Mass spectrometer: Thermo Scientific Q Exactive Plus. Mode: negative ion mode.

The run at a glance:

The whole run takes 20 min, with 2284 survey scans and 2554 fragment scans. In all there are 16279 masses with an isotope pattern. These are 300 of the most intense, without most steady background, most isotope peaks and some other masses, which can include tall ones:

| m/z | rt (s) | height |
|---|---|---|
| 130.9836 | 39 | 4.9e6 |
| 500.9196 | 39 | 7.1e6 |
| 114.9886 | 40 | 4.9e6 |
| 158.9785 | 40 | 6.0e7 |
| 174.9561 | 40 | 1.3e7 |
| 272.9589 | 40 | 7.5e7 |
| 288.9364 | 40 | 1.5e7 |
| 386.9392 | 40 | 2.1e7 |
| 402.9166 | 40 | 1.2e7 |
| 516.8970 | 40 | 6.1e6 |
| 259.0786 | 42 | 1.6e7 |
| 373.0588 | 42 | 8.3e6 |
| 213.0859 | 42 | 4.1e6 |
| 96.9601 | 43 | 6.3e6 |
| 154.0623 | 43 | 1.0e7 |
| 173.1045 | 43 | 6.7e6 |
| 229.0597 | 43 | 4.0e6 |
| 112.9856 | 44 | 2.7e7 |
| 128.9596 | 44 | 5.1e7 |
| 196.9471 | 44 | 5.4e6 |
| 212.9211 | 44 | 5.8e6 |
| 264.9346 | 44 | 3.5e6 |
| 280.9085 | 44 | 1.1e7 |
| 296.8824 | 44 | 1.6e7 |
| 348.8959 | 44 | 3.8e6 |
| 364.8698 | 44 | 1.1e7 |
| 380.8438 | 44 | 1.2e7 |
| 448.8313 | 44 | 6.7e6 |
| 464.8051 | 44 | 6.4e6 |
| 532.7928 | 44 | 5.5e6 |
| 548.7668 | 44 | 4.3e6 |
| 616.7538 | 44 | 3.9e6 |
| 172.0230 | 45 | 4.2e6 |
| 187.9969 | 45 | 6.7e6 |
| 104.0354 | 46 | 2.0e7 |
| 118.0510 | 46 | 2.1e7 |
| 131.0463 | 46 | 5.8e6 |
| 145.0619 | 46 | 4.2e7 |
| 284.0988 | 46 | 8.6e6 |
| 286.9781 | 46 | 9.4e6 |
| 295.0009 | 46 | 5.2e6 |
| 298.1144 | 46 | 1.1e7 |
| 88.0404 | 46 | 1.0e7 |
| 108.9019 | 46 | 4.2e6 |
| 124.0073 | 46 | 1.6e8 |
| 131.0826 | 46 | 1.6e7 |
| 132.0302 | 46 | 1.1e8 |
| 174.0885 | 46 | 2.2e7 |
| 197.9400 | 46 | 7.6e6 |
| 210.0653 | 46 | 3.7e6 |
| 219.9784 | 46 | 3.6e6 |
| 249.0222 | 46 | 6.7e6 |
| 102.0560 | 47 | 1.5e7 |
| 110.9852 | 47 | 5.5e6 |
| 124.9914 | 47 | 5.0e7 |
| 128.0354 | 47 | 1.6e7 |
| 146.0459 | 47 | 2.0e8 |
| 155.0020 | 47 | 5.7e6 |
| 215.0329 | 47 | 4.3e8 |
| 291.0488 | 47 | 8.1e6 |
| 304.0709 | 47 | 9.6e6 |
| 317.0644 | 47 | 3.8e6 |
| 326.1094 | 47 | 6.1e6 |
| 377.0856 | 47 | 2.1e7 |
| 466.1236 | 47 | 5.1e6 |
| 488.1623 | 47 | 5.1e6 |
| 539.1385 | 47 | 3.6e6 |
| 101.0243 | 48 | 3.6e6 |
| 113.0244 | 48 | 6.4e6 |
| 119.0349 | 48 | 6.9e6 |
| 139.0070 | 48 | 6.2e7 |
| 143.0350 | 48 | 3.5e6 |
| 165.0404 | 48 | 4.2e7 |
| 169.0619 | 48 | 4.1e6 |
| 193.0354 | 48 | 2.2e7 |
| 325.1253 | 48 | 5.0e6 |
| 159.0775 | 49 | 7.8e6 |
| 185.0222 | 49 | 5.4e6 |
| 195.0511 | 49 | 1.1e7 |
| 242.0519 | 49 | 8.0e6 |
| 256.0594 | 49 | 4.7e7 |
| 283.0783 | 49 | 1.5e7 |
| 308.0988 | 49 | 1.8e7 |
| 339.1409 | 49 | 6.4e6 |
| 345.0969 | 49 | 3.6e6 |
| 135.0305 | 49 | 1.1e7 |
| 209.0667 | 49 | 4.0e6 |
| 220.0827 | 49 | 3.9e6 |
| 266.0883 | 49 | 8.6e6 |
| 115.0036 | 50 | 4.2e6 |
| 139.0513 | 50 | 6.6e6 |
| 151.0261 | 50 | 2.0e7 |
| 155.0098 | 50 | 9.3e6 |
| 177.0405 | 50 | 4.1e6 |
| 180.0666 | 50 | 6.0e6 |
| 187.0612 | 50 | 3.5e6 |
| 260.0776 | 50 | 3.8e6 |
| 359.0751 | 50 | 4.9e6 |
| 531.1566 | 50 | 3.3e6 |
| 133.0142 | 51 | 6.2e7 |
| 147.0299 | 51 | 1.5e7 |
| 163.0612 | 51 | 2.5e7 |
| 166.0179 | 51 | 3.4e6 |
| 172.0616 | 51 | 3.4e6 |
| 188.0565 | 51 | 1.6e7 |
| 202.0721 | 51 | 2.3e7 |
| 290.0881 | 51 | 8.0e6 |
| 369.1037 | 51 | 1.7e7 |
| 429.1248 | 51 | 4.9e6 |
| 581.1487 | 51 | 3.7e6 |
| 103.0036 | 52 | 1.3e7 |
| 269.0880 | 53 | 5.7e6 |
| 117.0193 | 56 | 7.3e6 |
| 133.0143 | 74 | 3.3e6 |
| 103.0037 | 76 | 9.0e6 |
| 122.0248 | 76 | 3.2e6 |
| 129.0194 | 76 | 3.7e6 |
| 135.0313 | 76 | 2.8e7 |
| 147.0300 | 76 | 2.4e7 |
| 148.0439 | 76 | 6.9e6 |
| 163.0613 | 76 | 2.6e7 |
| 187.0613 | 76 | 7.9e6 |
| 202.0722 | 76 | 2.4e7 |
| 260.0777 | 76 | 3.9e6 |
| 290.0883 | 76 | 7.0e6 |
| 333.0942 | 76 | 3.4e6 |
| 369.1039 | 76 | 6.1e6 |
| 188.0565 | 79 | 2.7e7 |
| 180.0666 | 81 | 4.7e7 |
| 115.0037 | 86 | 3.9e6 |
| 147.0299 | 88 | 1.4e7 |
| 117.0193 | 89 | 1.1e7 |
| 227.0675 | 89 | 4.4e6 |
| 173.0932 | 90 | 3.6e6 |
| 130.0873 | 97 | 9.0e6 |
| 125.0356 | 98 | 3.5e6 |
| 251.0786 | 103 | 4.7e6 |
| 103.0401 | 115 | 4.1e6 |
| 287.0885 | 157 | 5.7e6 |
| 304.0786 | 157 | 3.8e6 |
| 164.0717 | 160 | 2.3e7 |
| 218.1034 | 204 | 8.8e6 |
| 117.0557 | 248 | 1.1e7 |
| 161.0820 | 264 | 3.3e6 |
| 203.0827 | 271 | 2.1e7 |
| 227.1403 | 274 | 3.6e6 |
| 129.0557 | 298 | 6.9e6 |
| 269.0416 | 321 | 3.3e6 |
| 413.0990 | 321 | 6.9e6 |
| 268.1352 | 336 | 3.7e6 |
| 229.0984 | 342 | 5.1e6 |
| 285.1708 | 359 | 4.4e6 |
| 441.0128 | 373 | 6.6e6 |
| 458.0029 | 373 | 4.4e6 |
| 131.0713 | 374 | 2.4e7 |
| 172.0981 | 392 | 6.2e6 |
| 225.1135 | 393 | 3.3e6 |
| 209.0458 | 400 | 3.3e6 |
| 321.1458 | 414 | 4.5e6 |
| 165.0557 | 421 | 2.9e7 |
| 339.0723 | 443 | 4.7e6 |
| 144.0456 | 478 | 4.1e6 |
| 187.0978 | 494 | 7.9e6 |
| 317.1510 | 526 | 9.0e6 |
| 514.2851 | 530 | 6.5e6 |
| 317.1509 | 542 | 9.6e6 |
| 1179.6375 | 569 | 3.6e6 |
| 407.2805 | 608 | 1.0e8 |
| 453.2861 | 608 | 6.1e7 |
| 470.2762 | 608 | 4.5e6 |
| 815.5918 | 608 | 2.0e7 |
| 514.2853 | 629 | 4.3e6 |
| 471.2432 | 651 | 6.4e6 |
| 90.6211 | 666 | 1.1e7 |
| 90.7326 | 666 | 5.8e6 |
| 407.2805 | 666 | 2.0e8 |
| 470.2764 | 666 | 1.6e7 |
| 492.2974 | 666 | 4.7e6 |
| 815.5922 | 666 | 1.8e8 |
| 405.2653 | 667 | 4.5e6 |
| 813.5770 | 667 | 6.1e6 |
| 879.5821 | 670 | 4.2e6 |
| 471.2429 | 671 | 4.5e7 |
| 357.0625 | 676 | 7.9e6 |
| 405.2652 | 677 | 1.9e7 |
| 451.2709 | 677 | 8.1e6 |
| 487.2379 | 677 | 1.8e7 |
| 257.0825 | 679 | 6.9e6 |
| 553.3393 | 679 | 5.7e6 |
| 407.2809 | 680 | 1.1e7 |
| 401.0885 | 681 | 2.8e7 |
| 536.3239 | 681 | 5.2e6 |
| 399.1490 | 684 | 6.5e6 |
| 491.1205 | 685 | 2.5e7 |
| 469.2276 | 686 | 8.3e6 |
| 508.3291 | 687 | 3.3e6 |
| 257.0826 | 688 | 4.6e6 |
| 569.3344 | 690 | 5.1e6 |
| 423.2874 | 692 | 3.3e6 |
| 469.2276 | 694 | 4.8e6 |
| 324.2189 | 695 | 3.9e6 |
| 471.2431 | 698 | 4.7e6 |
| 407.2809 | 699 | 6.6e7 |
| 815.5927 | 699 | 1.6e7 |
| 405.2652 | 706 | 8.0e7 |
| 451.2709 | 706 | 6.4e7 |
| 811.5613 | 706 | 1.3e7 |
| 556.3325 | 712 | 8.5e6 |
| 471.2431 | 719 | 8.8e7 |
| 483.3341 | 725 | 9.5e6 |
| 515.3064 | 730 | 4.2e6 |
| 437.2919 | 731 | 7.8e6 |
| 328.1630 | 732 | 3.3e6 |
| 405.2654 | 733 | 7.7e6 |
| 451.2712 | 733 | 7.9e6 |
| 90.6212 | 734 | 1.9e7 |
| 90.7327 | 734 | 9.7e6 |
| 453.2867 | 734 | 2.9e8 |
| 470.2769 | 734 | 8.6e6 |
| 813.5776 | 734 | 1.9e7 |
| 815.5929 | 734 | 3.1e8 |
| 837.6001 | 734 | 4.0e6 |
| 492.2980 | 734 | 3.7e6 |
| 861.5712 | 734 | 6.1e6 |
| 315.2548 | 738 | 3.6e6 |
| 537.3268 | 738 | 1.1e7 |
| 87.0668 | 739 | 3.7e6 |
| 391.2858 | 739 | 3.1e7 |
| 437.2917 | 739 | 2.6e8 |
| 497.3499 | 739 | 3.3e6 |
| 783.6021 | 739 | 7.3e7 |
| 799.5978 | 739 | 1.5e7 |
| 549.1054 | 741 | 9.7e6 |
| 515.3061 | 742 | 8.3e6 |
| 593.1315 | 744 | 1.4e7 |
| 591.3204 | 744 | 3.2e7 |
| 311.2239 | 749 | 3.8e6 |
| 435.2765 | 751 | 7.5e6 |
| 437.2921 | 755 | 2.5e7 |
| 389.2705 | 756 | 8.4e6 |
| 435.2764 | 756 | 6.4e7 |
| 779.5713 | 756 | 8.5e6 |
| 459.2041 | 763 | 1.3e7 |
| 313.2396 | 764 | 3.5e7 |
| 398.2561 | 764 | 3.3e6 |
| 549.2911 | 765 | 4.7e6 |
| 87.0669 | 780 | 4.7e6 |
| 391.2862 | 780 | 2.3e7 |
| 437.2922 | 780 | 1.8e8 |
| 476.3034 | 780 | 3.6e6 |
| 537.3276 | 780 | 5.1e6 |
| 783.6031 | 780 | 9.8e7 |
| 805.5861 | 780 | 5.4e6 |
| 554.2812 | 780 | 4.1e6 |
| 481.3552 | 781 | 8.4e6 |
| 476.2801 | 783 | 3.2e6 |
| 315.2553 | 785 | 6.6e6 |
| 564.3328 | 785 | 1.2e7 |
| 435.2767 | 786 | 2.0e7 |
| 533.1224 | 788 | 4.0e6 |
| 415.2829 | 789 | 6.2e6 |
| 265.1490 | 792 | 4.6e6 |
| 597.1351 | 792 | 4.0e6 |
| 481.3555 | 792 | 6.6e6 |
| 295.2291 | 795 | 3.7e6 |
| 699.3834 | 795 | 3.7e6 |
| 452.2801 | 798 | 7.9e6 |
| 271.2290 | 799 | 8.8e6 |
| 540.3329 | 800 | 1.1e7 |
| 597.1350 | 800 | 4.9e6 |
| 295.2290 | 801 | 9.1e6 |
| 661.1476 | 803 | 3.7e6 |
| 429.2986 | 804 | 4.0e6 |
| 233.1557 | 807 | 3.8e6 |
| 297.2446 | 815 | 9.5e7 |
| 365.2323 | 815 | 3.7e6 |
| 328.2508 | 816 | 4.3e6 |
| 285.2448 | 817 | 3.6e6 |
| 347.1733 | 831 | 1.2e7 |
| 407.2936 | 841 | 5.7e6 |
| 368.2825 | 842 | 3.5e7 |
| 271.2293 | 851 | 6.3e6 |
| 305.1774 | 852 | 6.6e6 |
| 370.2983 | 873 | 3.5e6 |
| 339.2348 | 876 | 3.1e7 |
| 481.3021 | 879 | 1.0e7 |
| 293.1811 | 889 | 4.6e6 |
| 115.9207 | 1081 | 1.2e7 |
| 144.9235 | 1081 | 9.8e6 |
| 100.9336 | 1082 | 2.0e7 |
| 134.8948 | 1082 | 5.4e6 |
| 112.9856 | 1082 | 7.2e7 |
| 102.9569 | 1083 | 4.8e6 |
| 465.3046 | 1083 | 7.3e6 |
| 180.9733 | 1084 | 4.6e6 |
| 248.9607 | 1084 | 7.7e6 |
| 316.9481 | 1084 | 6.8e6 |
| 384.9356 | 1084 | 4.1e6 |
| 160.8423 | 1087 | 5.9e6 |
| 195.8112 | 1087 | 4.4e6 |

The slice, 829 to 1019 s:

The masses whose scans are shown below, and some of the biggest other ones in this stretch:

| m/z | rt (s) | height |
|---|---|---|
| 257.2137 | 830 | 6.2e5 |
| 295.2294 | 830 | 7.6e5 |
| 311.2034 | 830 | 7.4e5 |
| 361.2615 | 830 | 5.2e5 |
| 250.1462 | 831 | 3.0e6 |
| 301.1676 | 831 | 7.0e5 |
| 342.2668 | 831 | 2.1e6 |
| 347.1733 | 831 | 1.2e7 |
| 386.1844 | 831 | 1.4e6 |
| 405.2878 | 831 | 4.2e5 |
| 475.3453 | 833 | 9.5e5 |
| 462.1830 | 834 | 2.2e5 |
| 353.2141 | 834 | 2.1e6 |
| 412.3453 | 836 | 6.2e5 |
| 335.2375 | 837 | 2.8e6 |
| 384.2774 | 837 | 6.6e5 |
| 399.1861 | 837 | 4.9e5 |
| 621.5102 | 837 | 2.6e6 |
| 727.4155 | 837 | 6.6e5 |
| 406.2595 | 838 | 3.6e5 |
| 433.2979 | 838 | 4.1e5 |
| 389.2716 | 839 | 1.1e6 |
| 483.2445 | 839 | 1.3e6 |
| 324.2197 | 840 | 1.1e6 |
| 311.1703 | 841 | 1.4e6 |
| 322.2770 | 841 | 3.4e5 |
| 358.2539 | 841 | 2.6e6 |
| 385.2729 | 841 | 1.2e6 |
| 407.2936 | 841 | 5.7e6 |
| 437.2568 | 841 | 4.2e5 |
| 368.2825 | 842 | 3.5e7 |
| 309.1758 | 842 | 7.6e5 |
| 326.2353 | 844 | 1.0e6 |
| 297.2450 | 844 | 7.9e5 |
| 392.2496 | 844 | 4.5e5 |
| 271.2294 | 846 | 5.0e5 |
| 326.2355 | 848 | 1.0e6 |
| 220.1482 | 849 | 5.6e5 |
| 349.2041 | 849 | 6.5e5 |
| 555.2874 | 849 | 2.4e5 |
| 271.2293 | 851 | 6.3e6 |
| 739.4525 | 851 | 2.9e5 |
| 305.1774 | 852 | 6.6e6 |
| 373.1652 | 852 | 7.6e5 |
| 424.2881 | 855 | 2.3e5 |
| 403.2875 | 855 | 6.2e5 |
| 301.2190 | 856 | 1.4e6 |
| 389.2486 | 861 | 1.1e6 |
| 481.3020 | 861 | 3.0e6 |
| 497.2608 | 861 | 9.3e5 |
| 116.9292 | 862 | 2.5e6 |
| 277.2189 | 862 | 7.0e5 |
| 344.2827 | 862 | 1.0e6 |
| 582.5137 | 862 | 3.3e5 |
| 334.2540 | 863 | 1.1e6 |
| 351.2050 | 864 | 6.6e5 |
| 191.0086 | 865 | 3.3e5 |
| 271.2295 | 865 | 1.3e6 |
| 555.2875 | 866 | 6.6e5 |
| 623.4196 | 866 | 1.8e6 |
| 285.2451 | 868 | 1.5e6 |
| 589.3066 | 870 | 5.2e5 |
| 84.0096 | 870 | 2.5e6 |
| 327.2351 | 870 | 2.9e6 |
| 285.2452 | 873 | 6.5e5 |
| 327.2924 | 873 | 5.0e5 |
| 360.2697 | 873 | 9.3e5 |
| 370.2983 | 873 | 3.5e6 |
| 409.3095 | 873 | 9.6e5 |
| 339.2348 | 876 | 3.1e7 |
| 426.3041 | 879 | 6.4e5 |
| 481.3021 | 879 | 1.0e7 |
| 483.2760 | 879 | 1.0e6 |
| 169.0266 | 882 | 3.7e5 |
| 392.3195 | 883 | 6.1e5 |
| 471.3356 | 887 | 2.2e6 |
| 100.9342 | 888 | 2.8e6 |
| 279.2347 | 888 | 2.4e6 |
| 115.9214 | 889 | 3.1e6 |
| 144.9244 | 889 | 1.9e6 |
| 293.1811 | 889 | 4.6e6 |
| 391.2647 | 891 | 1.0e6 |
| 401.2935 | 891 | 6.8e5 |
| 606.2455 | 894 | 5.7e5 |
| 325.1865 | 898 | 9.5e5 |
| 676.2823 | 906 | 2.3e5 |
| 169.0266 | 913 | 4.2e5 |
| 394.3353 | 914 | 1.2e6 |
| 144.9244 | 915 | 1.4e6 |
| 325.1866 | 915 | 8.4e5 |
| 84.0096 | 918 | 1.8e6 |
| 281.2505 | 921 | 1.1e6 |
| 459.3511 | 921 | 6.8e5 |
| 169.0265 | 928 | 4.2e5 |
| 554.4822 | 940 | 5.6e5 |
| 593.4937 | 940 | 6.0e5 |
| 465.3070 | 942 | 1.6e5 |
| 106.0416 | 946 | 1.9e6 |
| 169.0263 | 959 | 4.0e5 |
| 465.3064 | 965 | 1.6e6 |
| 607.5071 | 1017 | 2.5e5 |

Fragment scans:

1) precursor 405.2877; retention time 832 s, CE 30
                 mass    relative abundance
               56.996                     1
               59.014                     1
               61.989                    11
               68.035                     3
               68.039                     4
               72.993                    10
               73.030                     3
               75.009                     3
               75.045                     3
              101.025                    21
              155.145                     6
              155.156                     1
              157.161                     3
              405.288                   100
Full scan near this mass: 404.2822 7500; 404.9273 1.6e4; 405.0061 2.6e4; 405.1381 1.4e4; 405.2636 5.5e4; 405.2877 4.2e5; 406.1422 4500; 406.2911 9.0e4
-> Ranked ion formulas (unconfirmed): C22H37N4O3-, score 0.67. Assuming C22H37N4O3-: fragments: 157.161 C10H21O-, 155.156 C9H19N2-, 101.025 C4H5O3-, 75.045 C3H7O2-, 75.009 C2H3O3-, 73.030 C3H5O2-, 72.993 C2HO3-, 59.014 C2H3O2-.

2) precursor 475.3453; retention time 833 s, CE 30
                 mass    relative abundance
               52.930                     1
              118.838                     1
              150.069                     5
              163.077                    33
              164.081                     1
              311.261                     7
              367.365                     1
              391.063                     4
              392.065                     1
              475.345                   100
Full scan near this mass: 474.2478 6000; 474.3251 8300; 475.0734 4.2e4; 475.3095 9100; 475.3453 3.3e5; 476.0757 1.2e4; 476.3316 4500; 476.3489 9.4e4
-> Tentative composition C29H47O5-. This scan alone may not settle the call. (p = 0.82).
Peak formulas, by exact mass:
475.345: C29H47O5- precursor
163.077: C10H11O2-
150.069: C9H10O2-•

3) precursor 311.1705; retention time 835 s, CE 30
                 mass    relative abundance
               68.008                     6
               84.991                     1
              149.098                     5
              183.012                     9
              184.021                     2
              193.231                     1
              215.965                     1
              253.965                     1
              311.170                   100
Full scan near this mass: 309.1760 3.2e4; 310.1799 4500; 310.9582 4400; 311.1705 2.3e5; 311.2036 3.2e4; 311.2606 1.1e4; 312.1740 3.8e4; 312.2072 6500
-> Ion formula C17H27O3S-; adduct and structure open. This scan alone may not settle the call.

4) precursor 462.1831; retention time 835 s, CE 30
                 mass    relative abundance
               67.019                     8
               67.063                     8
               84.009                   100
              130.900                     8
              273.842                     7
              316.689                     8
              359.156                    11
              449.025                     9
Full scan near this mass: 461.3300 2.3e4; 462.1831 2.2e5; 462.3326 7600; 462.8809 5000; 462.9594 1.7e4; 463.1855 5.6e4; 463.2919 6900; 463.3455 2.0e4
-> Ranked ion formulas (unconfirmed): C16H32NO14-, score 0.52; C27H29NO4P-, score 0.39. Assuming C16H32NO14-: assigned product ions: 359.156 C13H27O11-, 84.009 C3H2NO2-, 67.019 C4H3O-.

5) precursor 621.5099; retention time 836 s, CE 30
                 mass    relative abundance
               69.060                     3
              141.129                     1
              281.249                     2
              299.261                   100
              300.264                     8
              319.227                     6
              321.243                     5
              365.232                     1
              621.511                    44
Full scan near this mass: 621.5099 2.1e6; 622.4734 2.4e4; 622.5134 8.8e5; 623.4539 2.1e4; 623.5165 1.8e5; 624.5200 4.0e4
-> Ion formula C36H70NaO6-; adduct and structure open. This ion alone may not settle the call.

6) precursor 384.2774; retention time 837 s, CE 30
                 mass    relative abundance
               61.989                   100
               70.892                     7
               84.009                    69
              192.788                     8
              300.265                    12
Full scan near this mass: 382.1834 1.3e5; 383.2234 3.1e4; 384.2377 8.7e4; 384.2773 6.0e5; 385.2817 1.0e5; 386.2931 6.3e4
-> Tentative composition C21H38NO5-. This scan alone may not settle the call. (p = 0.82).
Peak formulas, by exact mass:
84.009: C3H2NO2-

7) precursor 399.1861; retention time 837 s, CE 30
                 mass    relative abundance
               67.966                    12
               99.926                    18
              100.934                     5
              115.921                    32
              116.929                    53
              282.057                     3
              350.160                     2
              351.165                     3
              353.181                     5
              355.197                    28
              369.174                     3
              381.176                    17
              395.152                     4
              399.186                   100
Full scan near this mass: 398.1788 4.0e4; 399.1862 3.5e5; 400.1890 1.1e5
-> Losses from the precursor: H2O to 381.176, CO2 to 355.197.

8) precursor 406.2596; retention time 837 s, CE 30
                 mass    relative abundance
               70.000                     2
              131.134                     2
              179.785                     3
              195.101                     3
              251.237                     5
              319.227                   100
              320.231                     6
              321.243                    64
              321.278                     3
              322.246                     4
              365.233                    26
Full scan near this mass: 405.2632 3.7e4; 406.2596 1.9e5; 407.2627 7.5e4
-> Tentative composition C21H37NNaO5-. This ion alone may not settle the call. (p = 0.59).
Peak formulas, by exact mass:
365.233: C21H33O5-
321.243: C20H33O3- loss of CH4NNaO2
319.227: C20H31O3-
251.237: C17H31O-

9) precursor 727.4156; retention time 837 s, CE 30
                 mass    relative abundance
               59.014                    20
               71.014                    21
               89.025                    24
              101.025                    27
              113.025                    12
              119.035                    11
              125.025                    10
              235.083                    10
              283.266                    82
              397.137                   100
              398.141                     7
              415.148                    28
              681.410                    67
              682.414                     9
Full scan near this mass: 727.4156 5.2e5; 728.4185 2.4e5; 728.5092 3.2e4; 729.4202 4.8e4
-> Ion formula C34H63O16-; adduct and structure open.

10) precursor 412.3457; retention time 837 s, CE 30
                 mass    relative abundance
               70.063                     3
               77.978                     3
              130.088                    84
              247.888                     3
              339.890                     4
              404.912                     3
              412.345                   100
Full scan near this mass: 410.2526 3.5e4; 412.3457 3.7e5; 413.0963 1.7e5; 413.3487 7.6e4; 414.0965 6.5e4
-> Ion C24H46NO4-, likely [M-H]- of C24H47NO4; structure open. This scan alone may not settle the call. (p = 0.81).
Peak formulas, by exact mass:
412.345: C24H46NO4- precursor
130.088: C6H12NO2-
Chance of each structure for C24H47NO4 [M-H]-:
CCCCCCCCCCCCCCCCC(O)C(=O)NC(CC(C)C)C(=O)O (in silico), p=11%
CCCCCCCCCCCCCCCCC(O)C(=O)NC(C(=O)O)C(C)CC (in silico), p=6%
other, p=83%

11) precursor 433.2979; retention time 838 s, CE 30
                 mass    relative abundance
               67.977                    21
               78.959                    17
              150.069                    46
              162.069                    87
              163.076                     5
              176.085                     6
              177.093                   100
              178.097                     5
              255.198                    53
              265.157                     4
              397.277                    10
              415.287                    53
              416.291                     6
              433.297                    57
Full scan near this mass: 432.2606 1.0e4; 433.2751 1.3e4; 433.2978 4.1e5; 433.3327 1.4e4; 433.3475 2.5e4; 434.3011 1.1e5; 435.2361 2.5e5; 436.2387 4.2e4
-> Tentative composition C26H41O5-. This scan alone may not settle the call. (p = 0.81).
Peak formulas, by exact mass:
433.297: C26H41O5- precursor
415.287: C26H39O4- loss of H2O
177.093: C11H13O2-
163.076: C10H11O2-
162.069: C10H10O2-•
150.069: C9H10O2-•

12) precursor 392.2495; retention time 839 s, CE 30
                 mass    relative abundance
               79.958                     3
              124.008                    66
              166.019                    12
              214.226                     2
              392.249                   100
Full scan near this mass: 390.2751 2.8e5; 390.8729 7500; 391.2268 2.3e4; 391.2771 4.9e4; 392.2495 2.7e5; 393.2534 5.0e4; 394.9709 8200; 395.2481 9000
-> Tentative composition C19H38NO5S-. (p = 0.53).
Peak formulas, by exact mass:
392.249: C19H38NO5S- precursor
166.019: C4H8NO4S-
124.008: C2H6NO3S-

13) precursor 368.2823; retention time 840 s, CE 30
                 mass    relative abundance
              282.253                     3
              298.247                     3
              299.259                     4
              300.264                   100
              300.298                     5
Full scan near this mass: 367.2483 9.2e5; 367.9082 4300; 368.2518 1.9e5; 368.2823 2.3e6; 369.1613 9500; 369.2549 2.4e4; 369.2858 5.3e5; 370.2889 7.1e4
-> Tentative composition C21H38NO4-. This scan alone may not settle the call. Some main peaks are unassigned, so the spectrum may be mixed.

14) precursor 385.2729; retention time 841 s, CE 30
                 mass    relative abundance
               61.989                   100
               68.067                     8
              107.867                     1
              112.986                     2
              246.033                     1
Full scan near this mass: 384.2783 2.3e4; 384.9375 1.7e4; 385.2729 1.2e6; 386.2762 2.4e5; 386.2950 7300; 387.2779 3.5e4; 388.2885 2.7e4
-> Appears at about the same time as scan 13, and the two masses fit one molecule, C20H37NO2, as [M+HCOO]- there and [M+NO3]- here. That would make the ion C20H37N2O5-.

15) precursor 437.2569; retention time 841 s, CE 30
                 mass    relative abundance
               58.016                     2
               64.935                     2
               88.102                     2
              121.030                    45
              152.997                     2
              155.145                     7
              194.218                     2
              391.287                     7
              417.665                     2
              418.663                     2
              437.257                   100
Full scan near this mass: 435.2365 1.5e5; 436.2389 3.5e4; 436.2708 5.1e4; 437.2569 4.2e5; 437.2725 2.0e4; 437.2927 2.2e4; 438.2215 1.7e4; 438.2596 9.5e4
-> Ion formula C24H37O7-; adduct and structure open. This scan alone may not settle the call. (p = 0.90).
Peak formulas, by exact mass:
437.257: C24H37O7- precursor
155.145: C10H19O-
121.030: C7H5O2-

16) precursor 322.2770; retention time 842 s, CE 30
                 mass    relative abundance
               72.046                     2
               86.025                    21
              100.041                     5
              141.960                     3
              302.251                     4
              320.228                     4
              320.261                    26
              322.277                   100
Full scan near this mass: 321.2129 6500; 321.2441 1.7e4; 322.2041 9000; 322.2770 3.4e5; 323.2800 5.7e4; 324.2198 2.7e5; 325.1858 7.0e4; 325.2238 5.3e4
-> Comes out with scan 13, and together they fit one molecule, C20H37NO2, as [M+HCOO]- there and [M-H]- here. From this scan alone: No confident match or formula.

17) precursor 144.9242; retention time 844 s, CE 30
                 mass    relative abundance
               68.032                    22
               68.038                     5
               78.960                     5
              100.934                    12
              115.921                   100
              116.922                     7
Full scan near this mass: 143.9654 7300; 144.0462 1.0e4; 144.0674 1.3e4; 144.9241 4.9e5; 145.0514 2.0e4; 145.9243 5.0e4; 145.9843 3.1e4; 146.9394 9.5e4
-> Likely iron adduct ion: FeC2HO4-. This scan alone may not settle the call. (p = 0.91)

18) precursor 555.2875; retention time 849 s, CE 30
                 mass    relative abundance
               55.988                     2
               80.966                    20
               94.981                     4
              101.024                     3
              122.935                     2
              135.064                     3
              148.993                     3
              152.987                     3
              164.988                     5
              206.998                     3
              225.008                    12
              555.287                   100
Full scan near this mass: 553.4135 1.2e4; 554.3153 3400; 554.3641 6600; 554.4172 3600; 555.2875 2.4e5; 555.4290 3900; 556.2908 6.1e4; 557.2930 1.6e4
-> A weak lead: SQMG 16:0, C25H48O11S, [M-H]-. (p = 0.59).
Peak formulas, by exact mass:
555.287: C25H47O11S- precursor
225.008: C6H9O7S-
206.998: C6H7O6S-
101.024: C4H5O3-
94.981: CH3O3S-
80.966: HO3S-

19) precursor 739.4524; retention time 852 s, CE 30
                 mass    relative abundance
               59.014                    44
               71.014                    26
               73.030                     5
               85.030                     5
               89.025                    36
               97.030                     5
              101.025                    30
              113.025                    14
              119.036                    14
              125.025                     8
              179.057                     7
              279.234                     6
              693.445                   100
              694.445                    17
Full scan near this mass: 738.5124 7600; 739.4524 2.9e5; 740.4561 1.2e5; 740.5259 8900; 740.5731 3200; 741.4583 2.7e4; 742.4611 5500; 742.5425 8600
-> Losses from the precursor: CH2O2 to 693.445.

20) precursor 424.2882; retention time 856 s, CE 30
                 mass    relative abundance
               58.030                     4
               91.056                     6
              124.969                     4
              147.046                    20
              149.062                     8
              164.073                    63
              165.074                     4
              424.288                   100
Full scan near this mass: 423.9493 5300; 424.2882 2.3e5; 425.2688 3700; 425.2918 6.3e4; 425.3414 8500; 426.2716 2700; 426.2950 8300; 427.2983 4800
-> Unassigned.

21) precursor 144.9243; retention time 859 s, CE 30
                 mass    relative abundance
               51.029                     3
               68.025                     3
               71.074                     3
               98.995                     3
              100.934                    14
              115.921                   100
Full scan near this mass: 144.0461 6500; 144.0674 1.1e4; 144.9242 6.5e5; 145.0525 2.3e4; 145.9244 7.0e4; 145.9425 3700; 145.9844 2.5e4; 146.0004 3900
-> Reads as inorganic or metal-containing ion. This scan alone may not settle the call. (p = 0.70)

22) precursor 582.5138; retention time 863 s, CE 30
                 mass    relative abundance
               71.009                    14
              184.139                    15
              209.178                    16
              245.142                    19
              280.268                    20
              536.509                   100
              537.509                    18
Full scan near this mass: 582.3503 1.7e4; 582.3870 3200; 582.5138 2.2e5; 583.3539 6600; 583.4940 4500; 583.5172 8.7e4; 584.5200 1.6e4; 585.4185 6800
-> Ion formula C35H68NO5-; adduct and structure open. This scan alone may not settle the call.

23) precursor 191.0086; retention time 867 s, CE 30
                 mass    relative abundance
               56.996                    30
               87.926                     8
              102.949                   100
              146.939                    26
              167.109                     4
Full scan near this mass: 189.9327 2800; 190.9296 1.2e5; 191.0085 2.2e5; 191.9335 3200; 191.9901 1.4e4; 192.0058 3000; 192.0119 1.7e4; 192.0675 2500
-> Tentative composition C6H4N2NaO4-. This ion alone may not settle the call. Some main peaks are unassigned, so the spectrum may be mixed.

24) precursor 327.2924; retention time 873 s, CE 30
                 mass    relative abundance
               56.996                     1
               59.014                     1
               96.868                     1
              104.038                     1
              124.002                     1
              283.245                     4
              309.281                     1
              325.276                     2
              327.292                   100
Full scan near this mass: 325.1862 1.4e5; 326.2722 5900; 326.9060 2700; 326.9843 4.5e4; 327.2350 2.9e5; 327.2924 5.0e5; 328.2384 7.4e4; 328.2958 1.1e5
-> Losses from the precursor: H2O to 309.281.

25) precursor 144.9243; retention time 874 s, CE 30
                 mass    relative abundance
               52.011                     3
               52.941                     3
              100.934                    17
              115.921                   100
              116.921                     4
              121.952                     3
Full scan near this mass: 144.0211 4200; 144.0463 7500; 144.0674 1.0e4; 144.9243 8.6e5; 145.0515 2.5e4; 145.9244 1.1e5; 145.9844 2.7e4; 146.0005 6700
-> Reads as inorganic or metal-containing ion. This scan alone may not settle the call. (p = 0.70)

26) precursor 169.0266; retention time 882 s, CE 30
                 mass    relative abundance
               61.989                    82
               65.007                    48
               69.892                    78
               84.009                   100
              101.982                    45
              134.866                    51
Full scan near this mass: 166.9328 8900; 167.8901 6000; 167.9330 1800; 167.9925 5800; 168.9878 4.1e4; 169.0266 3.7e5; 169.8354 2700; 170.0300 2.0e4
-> Tentative composition C6H5N2O4-. Some main peaks are unassigned, so the spectrum may be mixed.

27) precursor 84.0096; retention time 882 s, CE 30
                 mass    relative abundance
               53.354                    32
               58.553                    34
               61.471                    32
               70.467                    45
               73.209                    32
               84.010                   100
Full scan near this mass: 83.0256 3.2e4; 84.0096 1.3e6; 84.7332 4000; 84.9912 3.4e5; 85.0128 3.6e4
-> Tentative composition C3H2NO2-. May be an in-source fragment. Some main peaks are unassigned, so the spectrum may be mixed.

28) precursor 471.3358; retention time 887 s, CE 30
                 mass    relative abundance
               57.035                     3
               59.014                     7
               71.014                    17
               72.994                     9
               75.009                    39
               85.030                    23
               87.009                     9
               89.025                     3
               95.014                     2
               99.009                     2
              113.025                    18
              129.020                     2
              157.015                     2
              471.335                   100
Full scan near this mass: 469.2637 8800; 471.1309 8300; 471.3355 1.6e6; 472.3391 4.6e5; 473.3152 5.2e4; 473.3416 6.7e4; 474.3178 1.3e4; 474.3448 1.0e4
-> Ranked ion formulas (unconfirmed): C27H43N4O3-, score 0.16.

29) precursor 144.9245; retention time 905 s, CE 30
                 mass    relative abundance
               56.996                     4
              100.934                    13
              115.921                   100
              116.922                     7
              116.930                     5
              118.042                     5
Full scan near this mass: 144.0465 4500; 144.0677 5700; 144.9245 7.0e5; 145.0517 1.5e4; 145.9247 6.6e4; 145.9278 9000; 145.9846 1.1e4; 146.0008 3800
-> Reads as inorganic or metal-containing ion. (p = 0.80)

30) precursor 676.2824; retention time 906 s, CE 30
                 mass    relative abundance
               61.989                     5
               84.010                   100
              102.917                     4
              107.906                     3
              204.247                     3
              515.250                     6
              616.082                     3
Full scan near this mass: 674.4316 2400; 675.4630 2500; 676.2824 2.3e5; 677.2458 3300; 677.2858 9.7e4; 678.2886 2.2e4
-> Ranked ion formulas (unconfirmed): C30H46NO16-, score 0.88. Assuming C30H46NO16-: peaks explained: 515.250 C25H39O11-, 84.010 C3H2NO2-.

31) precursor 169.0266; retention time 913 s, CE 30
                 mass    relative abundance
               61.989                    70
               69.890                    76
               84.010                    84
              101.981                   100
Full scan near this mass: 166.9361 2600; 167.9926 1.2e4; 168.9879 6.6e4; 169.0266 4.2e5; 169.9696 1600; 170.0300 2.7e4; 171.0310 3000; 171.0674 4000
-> Tentative composition C6H5N2O4-. Some main peaks are unassigned, so the spectrum may be mixed.

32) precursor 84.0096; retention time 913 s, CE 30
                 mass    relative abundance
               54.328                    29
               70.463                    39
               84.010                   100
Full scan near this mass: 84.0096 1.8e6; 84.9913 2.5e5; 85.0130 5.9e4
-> Tentative composition C3H2NO2-. May be an in-source fragment.

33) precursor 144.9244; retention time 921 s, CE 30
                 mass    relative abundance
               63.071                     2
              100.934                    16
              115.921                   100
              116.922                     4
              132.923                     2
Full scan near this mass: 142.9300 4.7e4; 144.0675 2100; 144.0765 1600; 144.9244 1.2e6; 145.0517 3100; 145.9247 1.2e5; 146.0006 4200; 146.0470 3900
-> Reads as inorganic or metal-containing ion. (p = 0.80)

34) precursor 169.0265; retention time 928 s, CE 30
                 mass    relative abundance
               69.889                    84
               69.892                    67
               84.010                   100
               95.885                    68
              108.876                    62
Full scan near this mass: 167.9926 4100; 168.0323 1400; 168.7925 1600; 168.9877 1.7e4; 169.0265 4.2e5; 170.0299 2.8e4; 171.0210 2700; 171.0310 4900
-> Reads as inorganic or metal-containing ion. (p = 0.65)

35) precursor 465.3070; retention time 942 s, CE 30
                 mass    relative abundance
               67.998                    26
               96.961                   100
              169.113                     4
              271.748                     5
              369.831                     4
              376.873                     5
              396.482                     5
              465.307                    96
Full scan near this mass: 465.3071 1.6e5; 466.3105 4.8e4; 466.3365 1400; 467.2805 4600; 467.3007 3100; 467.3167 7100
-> Likely cholesterol sulfate, CC(C)CCCC(C)C1CCC2C3CC=C4CC(OS(=O)(=O)O)CCC4(C)C3CCC12C or a close isomer (C27H46O4S, [M-H]-). This scan alone may not settle the call. (p = 0.73).
Peak formulas, by exact mass:
465.307: C27H45O4S- precursor
96.961: HO4S-
Chance of each structure for C27H46O4S [M-H]-:
cholesterol sulfate, CC(C)CCCC(C)C1CCC2C3CC=C4CC(OS(=O)(=O)O)CCC4(C)C3CCC12C, p=37%
CC(CCC(C)(C)C)C1CCC2C3CC=C4CC(OS(=O)(=O)O)CCC4(C)C3CCC12C, p=9%
CC(C)CCCC(C)C1CC2C3CC=C4CC(OS(=O)(=O)O)CCC4(C)C3CCC2(C)C1, p=6%
5a-cholest-7-en-3b-ol sulfate, CC(C)CCCC(C)C1CCC2C3=CCC4CC(OS(=O)(=O)O)CCC4(C)C3CCC21C, p=4%
other, p=44%

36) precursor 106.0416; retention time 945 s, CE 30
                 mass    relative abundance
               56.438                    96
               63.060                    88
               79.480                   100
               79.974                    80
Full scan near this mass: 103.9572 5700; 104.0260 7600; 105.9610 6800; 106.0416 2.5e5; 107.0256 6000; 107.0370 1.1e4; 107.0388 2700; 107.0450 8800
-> Tentative composition C5H4N3-. This scan alone may not settle the call. Some main peaks are unassigned, so the spectrum may be mixed.

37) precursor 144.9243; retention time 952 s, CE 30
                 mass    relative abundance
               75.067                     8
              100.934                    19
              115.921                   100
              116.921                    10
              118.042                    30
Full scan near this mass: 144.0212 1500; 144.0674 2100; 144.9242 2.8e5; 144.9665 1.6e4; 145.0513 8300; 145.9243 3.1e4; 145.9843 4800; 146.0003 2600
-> Reads as inorganic or metal-containing ion. This scan alone may not settle the call. (p = 0.74)

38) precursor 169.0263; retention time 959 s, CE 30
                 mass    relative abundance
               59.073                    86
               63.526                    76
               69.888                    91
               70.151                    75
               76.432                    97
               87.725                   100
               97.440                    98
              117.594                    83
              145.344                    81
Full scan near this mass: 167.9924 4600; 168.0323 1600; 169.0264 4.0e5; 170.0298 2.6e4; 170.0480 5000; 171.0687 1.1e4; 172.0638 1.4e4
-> Ion formula C6H5N2O4-; adduct and structure open. This scan alone may not settle the call. Some main peaks are unassigned, so the spectrum may be mixed.

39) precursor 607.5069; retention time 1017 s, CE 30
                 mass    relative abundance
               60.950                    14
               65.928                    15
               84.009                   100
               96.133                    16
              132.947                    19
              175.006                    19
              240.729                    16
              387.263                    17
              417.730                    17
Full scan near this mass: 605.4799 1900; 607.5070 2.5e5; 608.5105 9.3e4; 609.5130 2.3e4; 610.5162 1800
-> Ranked ion formulas (unconfirmed): C36H67N2O5-, score 0.14.

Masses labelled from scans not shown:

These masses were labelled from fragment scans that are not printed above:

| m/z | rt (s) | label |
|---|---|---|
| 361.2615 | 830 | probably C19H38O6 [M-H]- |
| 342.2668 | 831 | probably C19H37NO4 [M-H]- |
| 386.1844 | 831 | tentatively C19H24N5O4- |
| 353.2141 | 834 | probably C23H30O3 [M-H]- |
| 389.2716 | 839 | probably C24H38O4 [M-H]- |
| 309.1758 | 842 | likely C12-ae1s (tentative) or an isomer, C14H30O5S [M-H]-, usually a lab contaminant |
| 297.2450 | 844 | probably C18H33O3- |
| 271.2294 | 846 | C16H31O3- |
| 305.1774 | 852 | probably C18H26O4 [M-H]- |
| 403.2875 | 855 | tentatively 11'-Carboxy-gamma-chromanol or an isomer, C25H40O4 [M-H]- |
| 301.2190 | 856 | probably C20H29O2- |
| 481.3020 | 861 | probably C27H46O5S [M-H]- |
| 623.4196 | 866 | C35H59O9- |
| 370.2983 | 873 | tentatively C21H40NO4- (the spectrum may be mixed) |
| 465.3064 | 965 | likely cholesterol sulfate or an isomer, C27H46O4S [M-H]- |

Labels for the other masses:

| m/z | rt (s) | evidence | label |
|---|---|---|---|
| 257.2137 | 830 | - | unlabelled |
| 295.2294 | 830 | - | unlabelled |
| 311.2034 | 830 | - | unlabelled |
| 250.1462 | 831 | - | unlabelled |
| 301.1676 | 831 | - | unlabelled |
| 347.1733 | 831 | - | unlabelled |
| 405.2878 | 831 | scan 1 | unlabelled |
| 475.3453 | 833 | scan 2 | tentatively C29H47O5- |
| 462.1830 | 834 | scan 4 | unlabelled |
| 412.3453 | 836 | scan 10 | probably C24H47NO4 [M-H]- |
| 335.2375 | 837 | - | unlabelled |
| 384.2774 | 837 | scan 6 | tentatively C21H38NO5- |
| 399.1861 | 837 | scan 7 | unlabelled |
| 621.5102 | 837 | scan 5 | probably C36H70NaO6- |
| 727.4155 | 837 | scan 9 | probably C34H63O16- |
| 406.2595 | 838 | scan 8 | tentatively C21H37NNaO5- |
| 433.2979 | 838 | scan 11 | tentatively C26H41O5- |
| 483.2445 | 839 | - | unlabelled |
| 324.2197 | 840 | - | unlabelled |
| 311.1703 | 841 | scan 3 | probably C17H27O3S- |
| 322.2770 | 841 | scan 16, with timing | probably [M-H]- of the molecule that gives 368.2825 (tentatively C20H37NO2) |
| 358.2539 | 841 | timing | probably [M+Cl]- of the molecule that gives 368.2825 (tentatively C20H37NO2) |
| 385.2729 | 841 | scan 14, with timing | probably [M+NO3]- of the molecule that gives 368.2825 (tentatively C20H37NO2) |
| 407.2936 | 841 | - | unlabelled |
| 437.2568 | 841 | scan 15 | probably C24H37O7- |
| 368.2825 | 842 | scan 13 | tentatively C21H38NO4- (the spectrum may be mixed), which with 322.2770, 358.2539 and 385.2729 fits [M+HCOO]- of C20H37NO2 |
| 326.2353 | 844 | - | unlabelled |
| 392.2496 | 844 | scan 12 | tentatively C19H38NO5S- |
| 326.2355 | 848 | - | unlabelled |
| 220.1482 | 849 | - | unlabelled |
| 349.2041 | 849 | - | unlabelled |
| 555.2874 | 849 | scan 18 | tentatively SQMG 16:0, C25H48O11S [M-H]- |
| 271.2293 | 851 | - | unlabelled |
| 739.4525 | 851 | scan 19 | unlabelled |
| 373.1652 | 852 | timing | probably [M-H+HCOONa]- of the molecule that gives 305.1774 (C18H26O4) |
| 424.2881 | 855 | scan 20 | unlabelled |
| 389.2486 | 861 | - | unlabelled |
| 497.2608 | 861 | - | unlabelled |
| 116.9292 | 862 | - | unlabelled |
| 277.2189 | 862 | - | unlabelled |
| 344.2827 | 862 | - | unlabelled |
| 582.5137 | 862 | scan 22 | probably C35H68NO5- |
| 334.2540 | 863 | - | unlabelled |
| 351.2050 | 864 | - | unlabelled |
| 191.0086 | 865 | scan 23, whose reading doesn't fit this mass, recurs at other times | unlabelled (perhaps background, or a peak's tail) |
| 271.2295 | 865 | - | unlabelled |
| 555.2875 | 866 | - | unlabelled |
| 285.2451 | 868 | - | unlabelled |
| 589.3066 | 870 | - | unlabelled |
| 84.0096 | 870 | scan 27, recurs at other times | tentatively C3H2NO2- (the spectrum may be mixed) (perhaps background, or a peak's tail) |
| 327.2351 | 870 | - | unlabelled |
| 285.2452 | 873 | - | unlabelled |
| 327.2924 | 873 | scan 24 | unlabelled |
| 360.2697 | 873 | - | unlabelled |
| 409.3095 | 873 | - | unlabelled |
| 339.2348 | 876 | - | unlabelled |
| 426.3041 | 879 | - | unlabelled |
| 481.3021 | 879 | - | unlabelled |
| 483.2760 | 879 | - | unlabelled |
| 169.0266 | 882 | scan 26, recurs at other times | tentatively C6H5N2O4- (the spectrum may be mixed) (perhaps background, or a peak's tail) |
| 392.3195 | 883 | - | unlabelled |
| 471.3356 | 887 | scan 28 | unlabelled |
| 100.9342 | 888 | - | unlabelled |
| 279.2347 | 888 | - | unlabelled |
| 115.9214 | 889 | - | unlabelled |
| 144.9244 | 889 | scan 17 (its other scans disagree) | probably an iron adduct ion |
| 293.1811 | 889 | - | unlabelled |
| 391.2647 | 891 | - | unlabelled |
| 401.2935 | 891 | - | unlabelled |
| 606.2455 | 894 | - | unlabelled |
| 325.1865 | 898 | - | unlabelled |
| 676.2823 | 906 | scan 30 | unlabelled |
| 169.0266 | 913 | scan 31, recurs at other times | tentatively C6H5N2O4- (the spectrum may be mixed) (perhaps background, or a peak's tail) |
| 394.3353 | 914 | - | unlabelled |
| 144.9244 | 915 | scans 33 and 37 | probably an inorganic or metal-containing ion |
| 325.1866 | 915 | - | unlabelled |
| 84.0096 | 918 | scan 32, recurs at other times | tentatively C3H2NO2- (perhaps background, or a peak's tail) |
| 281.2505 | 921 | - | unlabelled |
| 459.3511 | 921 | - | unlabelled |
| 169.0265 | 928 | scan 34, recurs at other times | probably an inorganic or metal-containing ion (perhaps background, or a peak's tail) |
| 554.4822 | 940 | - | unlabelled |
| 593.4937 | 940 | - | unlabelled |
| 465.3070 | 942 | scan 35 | likely cholesterol sulfate or an isomer, C27H46O4S [M-H]- |
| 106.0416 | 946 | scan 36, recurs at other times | tentatively C5H4N3- (the spectrum may be mixed) (perhaps background, or a peak's tail) |
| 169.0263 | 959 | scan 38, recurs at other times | probably C6H5N2O4- (the spectrum may be mixed) (perhaps background, or a peak's tail) |
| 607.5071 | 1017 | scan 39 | unlabelled |

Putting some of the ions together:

- At 842 s, 4 masses probably come from one molecule, C20H37NO2: 368.2825 [M+HCOO]-, 322.2770 [M-H]-, 358.2539 [M+Cl]- and 385.2729 [M+NO3]-.
- At 852 s, 2 masses probably come from one molecule, C18H26O4: 305.1774 [M-H]- and 373.1652 [M-H+HCOONa]-.